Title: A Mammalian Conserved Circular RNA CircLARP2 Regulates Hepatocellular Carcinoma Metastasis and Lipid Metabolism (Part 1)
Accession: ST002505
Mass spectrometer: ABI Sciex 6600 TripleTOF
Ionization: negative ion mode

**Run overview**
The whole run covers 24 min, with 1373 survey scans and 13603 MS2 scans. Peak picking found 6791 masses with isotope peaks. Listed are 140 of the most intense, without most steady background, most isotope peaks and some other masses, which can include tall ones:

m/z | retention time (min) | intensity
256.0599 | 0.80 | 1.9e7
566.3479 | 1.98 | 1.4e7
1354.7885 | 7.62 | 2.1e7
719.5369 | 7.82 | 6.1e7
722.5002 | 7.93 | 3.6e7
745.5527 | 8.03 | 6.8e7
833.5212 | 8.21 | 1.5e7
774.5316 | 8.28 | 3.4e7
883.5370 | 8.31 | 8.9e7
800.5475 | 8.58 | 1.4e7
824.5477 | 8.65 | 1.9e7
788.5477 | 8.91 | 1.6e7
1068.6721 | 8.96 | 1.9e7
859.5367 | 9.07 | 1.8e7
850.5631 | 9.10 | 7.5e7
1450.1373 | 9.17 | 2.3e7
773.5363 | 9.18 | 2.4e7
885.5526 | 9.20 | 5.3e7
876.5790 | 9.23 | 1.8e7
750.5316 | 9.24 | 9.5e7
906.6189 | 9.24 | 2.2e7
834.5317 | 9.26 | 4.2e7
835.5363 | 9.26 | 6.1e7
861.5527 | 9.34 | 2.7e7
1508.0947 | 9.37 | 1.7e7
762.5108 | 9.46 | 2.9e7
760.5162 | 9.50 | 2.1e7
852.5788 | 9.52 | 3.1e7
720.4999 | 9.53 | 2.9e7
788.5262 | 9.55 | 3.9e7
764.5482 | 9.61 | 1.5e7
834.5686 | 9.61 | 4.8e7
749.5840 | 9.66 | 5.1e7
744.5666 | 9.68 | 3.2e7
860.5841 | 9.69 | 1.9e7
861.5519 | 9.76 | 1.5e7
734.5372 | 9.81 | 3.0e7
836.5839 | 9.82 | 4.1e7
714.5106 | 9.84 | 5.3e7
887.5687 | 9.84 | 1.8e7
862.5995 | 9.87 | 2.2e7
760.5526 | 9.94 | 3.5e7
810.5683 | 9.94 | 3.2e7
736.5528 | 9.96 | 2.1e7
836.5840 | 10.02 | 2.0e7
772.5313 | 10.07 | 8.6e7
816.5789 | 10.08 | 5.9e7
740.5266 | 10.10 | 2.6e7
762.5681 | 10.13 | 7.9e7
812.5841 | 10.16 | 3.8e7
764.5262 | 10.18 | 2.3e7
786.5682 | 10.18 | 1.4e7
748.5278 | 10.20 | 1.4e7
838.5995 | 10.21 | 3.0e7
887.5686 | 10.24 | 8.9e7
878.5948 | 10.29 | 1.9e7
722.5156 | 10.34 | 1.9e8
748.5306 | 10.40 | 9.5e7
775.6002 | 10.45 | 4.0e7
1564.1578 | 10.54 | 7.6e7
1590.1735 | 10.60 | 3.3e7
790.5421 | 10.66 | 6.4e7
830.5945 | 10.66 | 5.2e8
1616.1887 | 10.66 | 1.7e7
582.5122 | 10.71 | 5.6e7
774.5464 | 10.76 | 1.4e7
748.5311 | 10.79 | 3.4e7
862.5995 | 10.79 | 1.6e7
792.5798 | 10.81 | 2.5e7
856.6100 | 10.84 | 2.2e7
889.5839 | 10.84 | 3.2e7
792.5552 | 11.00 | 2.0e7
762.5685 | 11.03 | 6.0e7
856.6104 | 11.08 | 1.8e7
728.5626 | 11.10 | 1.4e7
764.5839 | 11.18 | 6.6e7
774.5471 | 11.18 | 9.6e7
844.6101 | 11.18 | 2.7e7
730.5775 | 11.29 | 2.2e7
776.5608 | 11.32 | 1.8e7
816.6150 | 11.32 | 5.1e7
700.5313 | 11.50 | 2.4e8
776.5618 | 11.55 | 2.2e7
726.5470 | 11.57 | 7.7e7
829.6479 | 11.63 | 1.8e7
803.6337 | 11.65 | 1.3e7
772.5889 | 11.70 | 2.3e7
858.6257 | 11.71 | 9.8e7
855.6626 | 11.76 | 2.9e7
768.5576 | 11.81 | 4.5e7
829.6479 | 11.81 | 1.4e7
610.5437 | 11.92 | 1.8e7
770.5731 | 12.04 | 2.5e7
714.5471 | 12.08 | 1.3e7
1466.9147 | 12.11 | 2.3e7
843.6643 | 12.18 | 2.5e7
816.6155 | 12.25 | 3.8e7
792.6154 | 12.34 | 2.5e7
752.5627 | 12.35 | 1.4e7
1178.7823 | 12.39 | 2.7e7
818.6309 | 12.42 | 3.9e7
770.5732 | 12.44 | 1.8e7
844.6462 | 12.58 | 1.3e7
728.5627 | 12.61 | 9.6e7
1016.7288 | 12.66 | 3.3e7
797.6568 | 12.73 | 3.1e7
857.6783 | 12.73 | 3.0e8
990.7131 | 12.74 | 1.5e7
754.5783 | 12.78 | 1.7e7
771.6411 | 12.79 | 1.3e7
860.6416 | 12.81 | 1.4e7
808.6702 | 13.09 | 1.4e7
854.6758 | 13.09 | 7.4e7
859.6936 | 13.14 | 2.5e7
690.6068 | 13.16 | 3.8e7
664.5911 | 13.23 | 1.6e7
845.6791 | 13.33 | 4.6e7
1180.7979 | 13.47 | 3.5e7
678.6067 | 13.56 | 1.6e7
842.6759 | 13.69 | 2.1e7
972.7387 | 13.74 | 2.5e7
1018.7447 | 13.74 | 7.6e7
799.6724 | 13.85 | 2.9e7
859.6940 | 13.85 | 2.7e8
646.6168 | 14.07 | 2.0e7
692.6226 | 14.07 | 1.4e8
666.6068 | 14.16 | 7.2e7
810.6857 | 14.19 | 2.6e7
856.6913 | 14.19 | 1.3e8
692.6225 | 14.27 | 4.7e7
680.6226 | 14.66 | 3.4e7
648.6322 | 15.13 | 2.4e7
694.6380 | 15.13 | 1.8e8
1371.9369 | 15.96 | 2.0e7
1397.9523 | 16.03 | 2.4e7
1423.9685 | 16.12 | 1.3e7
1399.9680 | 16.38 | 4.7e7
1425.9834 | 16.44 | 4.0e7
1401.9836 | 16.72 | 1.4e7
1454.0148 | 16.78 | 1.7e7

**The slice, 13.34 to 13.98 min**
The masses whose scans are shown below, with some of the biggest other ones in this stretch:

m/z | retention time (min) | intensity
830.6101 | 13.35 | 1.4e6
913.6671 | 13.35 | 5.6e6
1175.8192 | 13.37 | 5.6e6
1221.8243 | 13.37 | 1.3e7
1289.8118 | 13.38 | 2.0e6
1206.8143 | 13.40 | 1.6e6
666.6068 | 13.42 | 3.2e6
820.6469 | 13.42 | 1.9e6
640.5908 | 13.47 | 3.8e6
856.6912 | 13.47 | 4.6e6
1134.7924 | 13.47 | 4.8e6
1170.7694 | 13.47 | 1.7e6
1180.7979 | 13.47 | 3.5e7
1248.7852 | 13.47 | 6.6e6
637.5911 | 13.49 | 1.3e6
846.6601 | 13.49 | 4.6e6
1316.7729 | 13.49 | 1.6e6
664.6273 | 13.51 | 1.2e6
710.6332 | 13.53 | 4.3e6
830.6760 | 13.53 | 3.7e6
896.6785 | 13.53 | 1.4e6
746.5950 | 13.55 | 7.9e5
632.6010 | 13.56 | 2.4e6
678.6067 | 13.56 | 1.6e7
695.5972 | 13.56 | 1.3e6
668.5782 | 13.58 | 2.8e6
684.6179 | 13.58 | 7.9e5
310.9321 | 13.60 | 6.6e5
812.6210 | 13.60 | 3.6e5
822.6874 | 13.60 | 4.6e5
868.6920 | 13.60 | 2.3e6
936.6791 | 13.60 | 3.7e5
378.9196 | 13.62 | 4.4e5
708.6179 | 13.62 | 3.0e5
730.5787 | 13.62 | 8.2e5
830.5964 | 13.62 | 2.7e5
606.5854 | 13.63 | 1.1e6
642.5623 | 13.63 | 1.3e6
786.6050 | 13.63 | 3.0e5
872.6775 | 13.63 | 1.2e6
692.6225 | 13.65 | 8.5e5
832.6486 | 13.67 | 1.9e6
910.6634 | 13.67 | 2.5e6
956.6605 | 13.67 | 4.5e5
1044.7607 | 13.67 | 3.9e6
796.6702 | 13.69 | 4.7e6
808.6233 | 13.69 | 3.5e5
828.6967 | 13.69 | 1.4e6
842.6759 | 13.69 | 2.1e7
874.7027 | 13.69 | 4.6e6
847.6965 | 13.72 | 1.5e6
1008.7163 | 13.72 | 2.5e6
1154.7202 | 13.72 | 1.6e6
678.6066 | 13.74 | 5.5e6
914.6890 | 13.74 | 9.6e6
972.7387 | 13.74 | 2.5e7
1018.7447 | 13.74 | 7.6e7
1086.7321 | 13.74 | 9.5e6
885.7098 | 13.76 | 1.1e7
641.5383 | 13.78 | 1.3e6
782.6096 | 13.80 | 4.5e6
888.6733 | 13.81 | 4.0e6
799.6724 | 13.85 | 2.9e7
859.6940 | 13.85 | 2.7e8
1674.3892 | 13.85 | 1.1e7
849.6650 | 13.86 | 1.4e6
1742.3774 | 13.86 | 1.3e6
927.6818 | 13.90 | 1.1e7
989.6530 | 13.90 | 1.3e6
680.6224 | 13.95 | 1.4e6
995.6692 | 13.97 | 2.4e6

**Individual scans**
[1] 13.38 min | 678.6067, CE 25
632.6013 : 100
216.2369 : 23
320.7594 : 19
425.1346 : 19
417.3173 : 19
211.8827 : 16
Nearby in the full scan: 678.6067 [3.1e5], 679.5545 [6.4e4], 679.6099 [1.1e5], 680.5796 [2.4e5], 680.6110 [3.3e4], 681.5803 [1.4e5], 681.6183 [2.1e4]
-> Ion formula C42H80NO5-; adduct and structure open.
Peaks: 632.6013 C41H78NO3- (CH2O2 lost)

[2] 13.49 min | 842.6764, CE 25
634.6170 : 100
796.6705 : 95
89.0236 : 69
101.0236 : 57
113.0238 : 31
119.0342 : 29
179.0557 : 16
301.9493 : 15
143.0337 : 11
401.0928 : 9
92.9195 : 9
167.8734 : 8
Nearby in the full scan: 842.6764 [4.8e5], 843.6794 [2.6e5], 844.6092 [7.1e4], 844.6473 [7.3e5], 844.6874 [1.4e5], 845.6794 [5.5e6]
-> Ion formula C48H92NO10-; adduct and structure open.
Peaks: 796.6705 C47H90NO8- (CH2O2 lost); 634.6170 C41H80NO3-; 179.0557 C6H11O6-; 113.0238 C5H5O3-

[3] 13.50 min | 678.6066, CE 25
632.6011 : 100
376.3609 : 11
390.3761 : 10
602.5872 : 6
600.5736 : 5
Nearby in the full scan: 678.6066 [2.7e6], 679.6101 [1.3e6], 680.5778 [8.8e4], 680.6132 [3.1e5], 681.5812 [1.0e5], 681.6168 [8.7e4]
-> Ion formula C42H80NO5-; adduct and structure open. Class: Sphingolipids.
Peaks: 632.6011 C41H78NO3- (CH2O2 lost); 600.5736 C40H74NO2- (C2H6O3 lost); 390.3761 C26H48NO-

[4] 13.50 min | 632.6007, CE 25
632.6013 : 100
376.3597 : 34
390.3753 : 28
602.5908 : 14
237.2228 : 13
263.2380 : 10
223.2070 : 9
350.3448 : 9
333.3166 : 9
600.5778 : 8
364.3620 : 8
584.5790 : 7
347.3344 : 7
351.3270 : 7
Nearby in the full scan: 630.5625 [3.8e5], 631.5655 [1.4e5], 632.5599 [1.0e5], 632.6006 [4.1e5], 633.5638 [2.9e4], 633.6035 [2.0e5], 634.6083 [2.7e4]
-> Appears at about the same time as scan 1, and together they fit one molecule, C41H79NO3, as [M+HCOO]- there and [M-H]- here. The ion is then C41H78NO3-.
Peaks: 632.6013 precursor; 602.5908 C40H76NO2- (CH2O lost); 584.5790 C40H74NO- (CH4O2 lost); 390.3753 C26H48NO-; 376.3597 C25H46NO-; 351.3270 C23H43O2-; 350.3448 C23H44NO-; 333.3166 C23H41O-; 263.2380 C18H31O-; 237.2228 C16H29O-; 223.2070 C15H27O-

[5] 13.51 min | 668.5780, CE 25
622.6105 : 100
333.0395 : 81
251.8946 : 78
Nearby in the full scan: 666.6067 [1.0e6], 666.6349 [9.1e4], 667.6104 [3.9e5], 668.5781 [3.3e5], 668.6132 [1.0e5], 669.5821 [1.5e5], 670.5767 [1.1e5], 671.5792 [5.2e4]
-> Elutes with scan 1, and together they fit one molecule, C41H79NO3, as [M+HCOO]- there and [M+Cl]- here. That would make the ion C41H79ClNO3-.

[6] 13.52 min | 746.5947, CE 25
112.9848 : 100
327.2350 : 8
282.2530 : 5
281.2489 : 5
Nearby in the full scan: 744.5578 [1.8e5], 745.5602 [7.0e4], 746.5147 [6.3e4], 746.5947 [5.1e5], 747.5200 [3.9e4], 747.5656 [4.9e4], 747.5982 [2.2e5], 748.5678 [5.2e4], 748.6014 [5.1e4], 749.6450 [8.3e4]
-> Elutes with scan 1, and the two masses fit one molecule, C41H79NO3, as [M+HCOO]- there and [M+HCOO+HCOONa]- here. Without that clue: Ion formula C43H79F3NO5-; adduct and structure open. Another ion of the same compound would help confirm this.

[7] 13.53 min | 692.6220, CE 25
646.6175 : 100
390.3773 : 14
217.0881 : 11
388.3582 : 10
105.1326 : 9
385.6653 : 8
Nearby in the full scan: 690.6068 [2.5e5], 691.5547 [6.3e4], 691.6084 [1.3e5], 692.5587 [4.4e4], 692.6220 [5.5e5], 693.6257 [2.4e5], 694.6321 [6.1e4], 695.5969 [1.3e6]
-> Ion formula C43H82NO5-; adduct and structure open. Class: Sphingolipids.
Peaks: 646.6175 C42H80NO3- (CH2O2 lost); 217.0881 C13H13O3-

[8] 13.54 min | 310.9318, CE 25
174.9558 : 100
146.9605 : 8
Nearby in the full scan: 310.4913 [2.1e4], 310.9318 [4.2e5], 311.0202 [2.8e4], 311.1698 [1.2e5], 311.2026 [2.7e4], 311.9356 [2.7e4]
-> Likely inorganic or metal-containing ion.

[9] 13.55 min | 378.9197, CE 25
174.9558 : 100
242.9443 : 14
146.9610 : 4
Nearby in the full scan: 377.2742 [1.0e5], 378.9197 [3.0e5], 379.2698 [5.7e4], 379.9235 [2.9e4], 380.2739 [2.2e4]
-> Likely inorganic or metal-containing ion.

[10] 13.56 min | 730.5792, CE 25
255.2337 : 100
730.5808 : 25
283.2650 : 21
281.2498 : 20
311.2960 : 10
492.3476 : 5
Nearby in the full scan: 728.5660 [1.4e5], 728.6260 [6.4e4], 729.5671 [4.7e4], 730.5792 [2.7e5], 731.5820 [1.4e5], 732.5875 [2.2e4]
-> Ion formula C41H81NO7P-; adduct and structure open. Class: Glycerophospholipids.
Peaks: 730.5808 precursor; 492.3476 C25H51NO6P-; 311.2960 C20H39O2-; 283.2650 C18H35O2-; 281.2498 C18H33O2-; 255.2337 C16H31O2-

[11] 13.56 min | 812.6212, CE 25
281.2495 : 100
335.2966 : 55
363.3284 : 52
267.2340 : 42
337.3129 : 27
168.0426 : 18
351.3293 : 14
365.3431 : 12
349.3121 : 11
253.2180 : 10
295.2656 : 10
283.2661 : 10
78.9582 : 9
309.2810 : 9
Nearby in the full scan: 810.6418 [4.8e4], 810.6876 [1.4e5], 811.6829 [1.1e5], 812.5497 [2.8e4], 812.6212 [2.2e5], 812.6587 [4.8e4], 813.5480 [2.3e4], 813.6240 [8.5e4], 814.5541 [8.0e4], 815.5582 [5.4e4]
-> Likely formula C46H88NO8P ([M-H]-, ion C46H87NO8P-). Class: Glycerophospholipids.
Peaks: 365.3431 C24H45O2-; 363.3284 C24H43O2-; 349.3121 C23H41O2-; 337.3129 C22H41O2-; 335.2966 C22H39O2-; 309.2810 C20H37O2-; 295.2656 C19H35O2-; 281.2495 C18H33O2-; 267.2340 C17H31O2-; 253.2180 C16H29O2-; 168.0426 C8H8O4-•

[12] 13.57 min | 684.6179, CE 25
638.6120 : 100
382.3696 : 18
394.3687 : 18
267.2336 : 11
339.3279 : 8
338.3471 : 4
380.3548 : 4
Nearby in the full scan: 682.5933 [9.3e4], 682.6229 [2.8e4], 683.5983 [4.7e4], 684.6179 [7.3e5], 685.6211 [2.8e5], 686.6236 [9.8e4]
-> Ion formula C41H82NO6-; adduct and structure open. Class: Sphingolipids.
Peaks: 638.6120 C40H80NO4- (CH2O2 lost); 382.3696 C24H48NO2-; 380.3548 C24H46NO2-; 339.3279 C22H43O2-; 267.2336 C17H31O2-

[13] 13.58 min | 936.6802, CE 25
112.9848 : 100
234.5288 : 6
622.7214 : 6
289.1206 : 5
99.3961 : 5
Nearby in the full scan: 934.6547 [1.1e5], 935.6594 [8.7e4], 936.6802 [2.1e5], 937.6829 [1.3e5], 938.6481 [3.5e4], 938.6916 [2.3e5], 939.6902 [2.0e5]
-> Best ion formula, uncertain: C51H95NNaO12-. Another ion of the same compound would help confirm this.

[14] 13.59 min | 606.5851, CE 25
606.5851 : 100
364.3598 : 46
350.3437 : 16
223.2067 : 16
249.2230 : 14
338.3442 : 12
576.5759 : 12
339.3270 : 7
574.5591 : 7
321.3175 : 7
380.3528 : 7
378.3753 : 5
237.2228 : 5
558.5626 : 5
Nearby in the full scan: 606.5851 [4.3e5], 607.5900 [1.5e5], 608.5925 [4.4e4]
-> Ion formula C39H76NO3-; adduct and structure open. Class: Sphingolipids.
Peaks: 606.5851 precursor; 576.5759 C38H74NO2- (CH2O lost); 574.5591 C38H72NO2- (CH4O lost); 558.5626 C38H72NO- (CH4O2 lost); 378.3753 C25H48NO-; 364.3598 C24H46NO-; 350.3437 C23H44NO-; 339.3270 C22H43O2-; 338.3442 C22H44NO-; 321.3175 C22H41O-; 249.2230 C17H29O-; 237.2228 C16H29O-; 223.2067 C15H27O-

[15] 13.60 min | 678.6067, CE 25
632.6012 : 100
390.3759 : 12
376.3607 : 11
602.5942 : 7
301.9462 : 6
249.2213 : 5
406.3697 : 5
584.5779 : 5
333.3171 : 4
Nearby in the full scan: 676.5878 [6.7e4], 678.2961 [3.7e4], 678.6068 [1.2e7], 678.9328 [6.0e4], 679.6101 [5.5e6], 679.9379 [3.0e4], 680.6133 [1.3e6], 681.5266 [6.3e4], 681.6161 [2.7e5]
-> Ion formula C42H80NO5-; adduct and structure open. Class: Sphingolipids.
Peaks: 632.6012 C41H78NO3- (CH2O2 lost); 584.5779 C40H74NO- (C2H6O4 lost); 406.3697 C26H48NO2-; 390.3759 C26H48NO-; 376.3607 C25H46NO-; 333.3171 C23H41O-

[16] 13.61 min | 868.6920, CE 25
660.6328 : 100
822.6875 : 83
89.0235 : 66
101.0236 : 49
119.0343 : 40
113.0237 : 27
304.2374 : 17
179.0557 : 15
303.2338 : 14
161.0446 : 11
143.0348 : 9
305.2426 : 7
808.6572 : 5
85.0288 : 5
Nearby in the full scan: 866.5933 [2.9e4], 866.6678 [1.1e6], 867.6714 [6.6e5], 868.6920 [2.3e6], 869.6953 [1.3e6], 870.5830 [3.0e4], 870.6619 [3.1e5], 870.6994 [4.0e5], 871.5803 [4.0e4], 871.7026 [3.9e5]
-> Ion formula C50H94NO10-; adduct and structure open.
Peaks: 822.6875 C49H92NO8- (CH2O2 lost); 660.6328 C43H82NO3-; 303.2338 C20H31O2-; 179.0557 C6H11O6-; 143.0348 C6H7O4-; 85.0288 C4H5O2-

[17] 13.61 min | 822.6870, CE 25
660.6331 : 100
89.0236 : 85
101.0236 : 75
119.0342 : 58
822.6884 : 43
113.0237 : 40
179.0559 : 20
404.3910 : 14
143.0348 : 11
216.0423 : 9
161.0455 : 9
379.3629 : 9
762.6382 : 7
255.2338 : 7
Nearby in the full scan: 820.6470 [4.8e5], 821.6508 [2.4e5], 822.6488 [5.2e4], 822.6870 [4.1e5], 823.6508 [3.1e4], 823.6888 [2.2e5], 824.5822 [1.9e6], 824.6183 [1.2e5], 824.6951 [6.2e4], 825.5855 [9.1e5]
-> Comes out with scan 16, and together they fit one molecule, C49H93NO8, as [M+HCOO]- there and [M-H]- here. [M-H]- of HexCer 43:2;O2, C49H93NO8.

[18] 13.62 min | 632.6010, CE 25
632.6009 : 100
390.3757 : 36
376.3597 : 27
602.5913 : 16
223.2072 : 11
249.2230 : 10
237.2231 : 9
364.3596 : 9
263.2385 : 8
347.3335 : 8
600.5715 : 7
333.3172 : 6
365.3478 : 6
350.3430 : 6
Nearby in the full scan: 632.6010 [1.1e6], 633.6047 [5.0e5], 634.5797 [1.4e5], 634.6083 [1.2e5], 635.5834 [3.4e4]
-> This mass peaks at the same time as that of scan 1, and together they fit one molecule, C41H79NO3, as [M+HCOO]- there and [M-H]- here. So this ion is probably C41H78NO3-.
Peaks: 632.6009 precursor; 602.5913 C40H76NO2- (CH2O lost); 390.3757 C26H48NO-; 376.3597 C25H46NO-; 364.3596 C24H46NO-; 350.3430 C23H44NO-; 347.3335 C24H43O-; 333.3172 C23H41O-; 263.2385 C18H31O-; 249.2230 C17H29O-; 237.2231 C16H29O-; 223.2072 C15H27O-

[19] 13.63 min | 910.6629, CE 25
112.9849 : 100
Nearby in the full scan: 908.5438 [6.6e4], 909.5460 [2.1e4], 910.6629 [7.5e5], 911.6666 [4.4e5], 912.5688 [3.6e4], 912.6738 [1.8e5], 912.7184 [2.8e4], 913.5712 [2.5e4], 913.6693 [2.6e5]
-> Elutes with scan 2, and the two masses fit one molecule, C47H91NO8, as [M+HCOO]- there and [M+HCOO+HCOONa]- here. Going by this scan only: [M+CF3COO]- of HexCer 41:1;O2, C47H91NO8. Another ion of the same compound would help confirm this.
Peaks: 112.9849 C2F3O2-

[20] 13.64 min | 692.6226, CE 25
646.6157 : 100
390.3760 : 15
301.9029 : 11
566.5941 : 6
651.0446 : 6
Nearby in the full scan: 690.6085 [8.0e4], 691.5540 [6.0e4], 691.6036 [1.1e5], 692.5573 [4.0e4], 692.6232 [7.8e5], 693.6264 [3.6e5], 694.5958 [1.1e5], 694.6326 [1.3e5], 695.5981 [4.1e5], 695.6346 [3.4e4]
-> Ion formula C43H82NO5-; adduct and structure open. Class: Sphingolipids.
Peaks: 646.6157 C42H80NO3- (CH2O2 lost); 390.3760 C26H48NO-

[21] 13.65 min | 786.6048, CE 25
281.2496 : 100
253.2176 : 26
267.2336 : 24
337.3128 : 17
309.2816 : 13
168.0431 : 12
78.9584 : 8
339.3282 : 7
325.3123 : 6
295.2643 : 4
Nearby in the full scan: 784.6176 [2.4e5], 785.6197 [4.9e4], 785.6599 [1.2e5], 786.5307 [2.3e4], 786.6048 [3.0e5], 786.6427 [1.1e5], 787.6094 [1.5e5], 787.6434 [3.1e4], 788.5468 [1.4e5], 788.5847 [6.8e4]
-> phosphatidylethanolamine; PE 39:1; C44H86NO8P; [M-H]-.
Peaks: 339.3282 C22H43O2-; 337.3128 C22H41O2-; 325.3123 C21H41O2-; 309.2816 C20H37O2-; 295.2643 C19H35O2-; 281.2496 C18H33O2-; 267.2336 C17H31O2-; 253.2176 C16H29O2-; 168.0431 C4H11NO4P-; 78.9584 O3P-

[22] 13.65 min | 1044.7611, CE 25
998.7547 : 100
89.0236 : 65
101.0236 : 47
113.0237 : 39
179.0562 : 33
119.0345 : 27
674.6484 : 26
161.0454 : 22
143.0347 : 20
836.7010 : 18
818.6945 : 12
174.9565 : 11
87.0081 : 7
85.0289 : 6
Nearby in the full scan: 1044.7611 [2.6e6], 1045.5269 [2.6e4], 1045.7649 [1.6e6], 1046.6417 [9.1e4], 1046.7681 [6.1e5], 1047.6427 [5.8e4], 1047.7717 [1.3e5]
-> Ion formula C57H106NO15-; adduct and structure open. Class: Sphingolipids.
Peaks: 998.7547 C56H104NO13- (CH2O2 lost); 836.7010 C50H94NO8-; 674.6484 C44H84NO3-; 179.0562 C6H11O6-; 161.0454 C6H9O5-; 143.0347 C6H7O4-; 119.0345 C4H7O4-; 87.0081 C3H3O3-; 85.0289 C4H5O2-

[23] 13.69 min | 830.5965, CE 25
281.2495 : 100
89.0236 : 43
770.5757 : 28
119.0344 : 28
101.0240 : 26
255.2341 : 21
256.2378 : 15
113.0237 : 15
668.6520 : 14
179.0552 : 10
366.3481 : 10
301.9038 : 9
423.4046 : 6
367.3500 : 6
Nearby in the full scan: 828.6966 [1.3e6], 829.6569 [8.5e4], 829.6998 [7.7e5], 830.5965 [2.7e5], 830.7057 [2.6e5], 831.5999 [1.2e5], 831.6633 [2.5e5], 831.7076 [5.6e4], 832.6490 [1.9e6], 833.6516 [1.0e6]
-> phosphatidylcholine; PC 18:1_18:1; C44H84NO8P; [M+HCOO]-. Chain lengths come from the fragments; sn-positions and double-bond positions are open.
Peaks: 281.2495 C18H33O2-; 255.2341 C16H31O2-; 119.0344 C4H7O4-; 113.0237 C5H5O3-; 101.0240 C4H5O3-

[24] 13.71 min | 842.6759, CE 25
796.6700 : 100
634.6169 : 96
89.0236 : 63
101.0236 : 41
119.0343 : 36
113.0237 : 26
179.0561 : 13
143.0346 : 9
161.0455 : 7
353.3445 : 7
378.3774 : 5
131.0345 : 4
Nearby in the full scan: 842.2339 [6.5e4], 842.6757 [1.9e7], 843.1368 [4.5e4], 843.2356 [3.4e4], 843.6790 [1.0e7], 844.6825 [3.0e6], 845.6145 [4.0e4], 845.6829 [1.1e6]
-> Comes out with scan 19, and the two masses fit one molecule, C47H91NO8, as [M+CF3COO]- there and [M+HCOO]- here. The ion is then C48H92NO10-.
Peaks: 796.6700 C47H90NO8- (CH2O2 lost); 634.6169 C41H80NO3-; 353.3445 C23H45O2-; 179.0561 C6H11O6-; 161.0455 C6H9O5-; 143.0346 C6H7O4-; 131.0345 C5H7O4-

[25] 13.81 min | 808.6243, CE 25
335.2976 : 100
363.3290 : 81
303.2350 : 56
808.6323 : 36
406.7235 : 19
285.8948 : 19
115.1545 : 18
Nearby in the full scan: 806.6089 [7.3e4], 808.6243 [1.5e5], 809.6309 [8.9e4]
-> Likely formula C47H88NO7P ([M-H]-, ion C47H87NO7P-). A better scan would help confirm this.

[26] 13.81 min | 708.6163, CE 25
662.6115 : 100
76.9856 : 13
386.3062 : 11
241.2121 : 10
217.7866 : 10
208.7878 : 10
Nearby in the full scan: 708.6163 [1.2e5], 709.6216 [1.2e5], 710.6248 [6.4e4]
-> Best ion formula, uncertain: C43H82NO6-.
Peaks: 662.6115 C42H80NO4- (CH2O2 lost)

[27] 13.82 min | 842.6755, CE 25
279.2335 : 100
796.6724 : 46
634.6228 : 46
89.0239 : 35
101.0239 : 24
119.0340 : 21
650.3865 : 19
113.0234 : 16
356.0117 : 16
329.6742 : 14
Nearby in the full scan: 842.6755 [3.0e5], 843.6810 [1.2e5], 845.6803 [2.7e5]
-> Elutes with scan 19, and together they fit one molecule, C47H91NO8, as [M+CF3COO]- there and [M+HCOO]- here. So this ion is probably C48H92NO10-.

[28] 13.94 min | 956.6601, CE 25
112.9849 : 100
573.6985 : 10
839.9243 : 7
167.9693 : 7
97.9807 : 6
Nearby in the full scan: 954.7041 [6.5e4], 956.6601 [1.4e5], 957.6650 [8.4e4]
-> Best ion formula, uncertain: C50H96NNaO12P-. Another ion of the same compound would help confirm this.

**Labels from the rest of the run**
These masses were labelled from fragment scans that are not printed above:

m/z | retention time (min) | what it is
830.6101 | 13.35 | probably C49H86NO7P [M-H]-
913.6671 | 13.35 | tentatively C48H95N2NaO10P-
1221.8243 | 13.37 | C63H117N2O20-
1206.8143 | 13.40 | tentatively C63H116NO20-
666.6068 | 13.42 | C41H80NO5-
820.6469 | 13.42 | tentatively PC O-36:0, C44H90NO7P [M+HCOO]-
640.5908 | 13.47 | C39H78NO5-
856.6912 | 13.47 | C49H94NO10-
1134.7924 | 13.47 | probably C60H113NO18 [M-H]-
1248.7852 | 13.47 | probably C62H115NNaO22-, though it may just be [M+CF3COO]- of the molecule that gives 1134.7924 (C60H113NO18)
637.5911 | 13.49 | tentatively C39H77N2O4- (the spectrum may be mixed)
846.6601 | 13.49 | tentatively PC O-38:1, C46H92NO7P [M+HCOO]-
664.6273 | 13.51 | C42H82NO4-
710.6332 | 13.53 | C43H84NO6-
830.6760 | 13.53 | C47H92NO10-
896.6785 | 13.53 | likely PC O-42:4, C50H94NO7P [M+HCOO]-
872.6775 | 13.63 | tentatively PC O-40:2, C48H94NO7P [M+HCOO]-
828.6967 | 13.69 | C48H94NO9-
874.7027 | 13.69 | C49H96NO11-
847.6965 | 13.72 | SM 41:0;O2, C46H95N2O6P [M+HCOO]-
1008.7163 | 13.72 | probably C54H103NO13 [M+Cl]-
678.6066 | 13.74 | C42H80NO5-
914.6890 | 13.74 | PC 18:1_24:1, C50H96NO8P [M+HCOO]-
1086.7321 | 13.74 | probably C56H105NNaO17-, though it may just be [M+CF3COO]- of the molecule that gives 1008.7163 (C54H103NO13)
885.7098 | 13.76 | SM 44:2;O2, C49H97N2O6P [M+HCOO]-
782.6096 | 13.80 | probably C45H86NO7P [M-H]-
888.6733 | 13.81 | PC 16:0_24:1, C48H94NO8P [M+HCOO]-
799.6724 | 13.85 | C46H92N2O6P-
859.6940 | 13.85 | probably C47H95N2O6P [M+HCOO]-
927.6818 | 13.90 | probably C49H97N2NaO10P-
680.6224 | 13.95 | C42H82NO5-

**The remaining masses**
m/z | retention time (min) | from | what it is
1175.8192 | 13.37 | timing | probably [M-H]- of the molecule that gives 1221.8243 (C62H116N2O18)
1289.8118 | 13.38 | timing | probably [M+HCOO+HCOONa]- of the molecule that gives 1221.8243 (C62H116N2O18)
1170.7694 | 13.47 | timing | probably [M+Cl]- of the molecule that gives 1134.7924 (C60H113NO18)
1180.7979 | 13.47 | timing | probably [M+HCOO]- of the molecule that gives 1134.7924 (C60H113NO18)
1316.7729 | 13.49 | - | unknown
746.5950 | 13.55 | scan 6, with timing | probably C43H79F3NO5-, though it may just be [M+HCOO+HCOONa]- of the molecule that gives 678.6067 (C41H79NO3)
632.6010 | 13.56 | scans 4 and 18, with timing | probably [M-H]- of the molecule that gives 678.6067 (C41H79NO3)
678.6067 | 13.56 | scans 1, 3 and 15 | C42H80NO5-, which with 632.6010, 668.5782 and 695.5972 fits [M+HCOO]- of C41H79NO3
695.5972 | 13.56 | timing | probably [M+NO3]- of the molecule that gives 678.6067 (C41H79NO3)
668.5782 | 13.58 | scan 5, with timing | probably [M+Cl]- of the molecule that gives 678.6067 (C41H79NO3)
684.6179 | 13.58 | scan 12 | C41H82NO6-
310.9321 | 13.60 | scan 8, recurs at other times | probably an inorganic or metal-containing ion (perhaps background, or a peak's tail)
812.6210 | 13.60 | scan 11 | probably C46H88NO8P [M-H]-
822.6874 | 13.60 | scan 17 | likely HexCer 43:2;O2, C49H93NO8 [M-H]-
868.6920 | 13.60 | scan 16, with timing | probably [M+HCOO]- of the molecule that gives 822.6874 (likely HexCer 43:2;O2)
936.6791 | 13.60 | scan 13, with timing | tentatively C51H95NNaO12-, though it may just be [M+CF3COO]- of the molecule that gives 822.6874 (likely HexCer 43:2;O2)
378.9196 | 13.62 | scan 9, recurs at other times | probably an inorganic or metal-containing ion (perhaps background, or a peak's tail)
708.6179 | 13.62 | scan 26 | tentatively C43H82NO6-
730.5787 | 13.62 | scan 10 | C41H81NO7P-
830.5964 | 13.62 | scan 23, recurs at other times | PC 18:1_18:1, C44H84NO8P [M+HCOO]- (perhaps background, or a peak's tail)
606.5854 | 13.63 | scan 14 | C39H76NO3-
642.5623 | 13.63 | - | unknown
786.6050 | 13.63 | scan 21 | PE 39:1, C44H86NO8P [M-H]-
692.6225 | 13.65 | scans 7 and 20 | C43H82NO5-
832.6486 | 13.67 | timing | probably [M+Cl]- of the molecule that gives 910.6634 (likely HexCer 41:1;O2)
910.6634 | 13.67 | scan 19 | likely HexCer 41:1;O2, C47H91NO8 [M+CF3COO]-
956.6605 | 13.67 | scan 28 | tentatively C50H96NNaO12P-
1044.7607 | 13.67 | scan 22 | C57H106NO15-
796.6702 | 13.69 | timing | probably [M-H]- of the molecule that gives 910.6634 (likely HexCer 41:1;O2)
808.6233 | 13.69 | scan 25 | probably C47H88NO7P [M-H]-
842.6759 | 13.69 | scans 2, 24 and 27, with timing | probably [M+HCOO]- of the molecule that gives 910.6634 (likely HexCer 41:1;O2)
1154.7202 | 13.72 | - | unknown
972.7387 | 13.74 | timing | probably [M-H]- of the molecule that gives 1008.7163 (C54H103NO13)
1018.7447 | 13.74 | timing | probably [M+HCOO]- of the molecule that gives 1008.7163 (C54H103NO13)
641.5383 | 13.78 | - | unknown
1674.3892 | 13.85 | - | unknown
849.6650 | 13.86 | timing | probably [M+Cl]- of the molecule that gives 859.6940 (C47H95N2O6P)
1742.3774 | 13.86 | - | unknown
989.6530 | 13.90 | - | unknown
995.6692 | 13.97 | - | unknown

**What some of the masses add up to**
- At 13.37 min, 3 masses probably come from one molecule, C62H116N2O18: 1221.8243 [M+HCOO]-, 1175.8192 [M-H]- and 1289.8118 [M+HCOO+HCOONa]-.
- At 13.47 min, 3 masses probably come from one molecule, C60H113NO18: 1134.7924 [M-H]-, 1180.7979 [M+HCOO]- and 1170.7694 [M+Cl]-.
- At 13.56 min, 4 masses probably come from one molecule, C41H79NO3: 678.6067 [M+HCOO]-, 632.6010 [M-H]-, 668.5782 [M+Cl]- and 695.5972 [M+NO3]-.
- At 13.60 min, 2 masses probably come from one molecule, likely HexCer 43:2;O2 (C49H93NO8): 822.6874 [M-H]- and 868.6920 [M+HCOO]-.
- At 13.67 min, 4 masses probably come from one molecule, likely HexCer 41:1;O2 (C47H91NO8): 910.6634 [M+CF3COO]-, 796.6702 [M-H]-, 842.6759 [M+HCOO]- and 832.6486 [M+Cl]-.
- At 13.72 min, 3 masses probably come from one molecule, C54H103NO13: 1008.7163 [M+Cl]-, 972.7387 [M-H]- and 1018.7447 [M+HCOO]-.
- At 13.85 min, 2 masses probably come from one molecule, C47H95N2O6P: 859.6940 [M+HCOO]- and 849.6650 [M+Cl]-.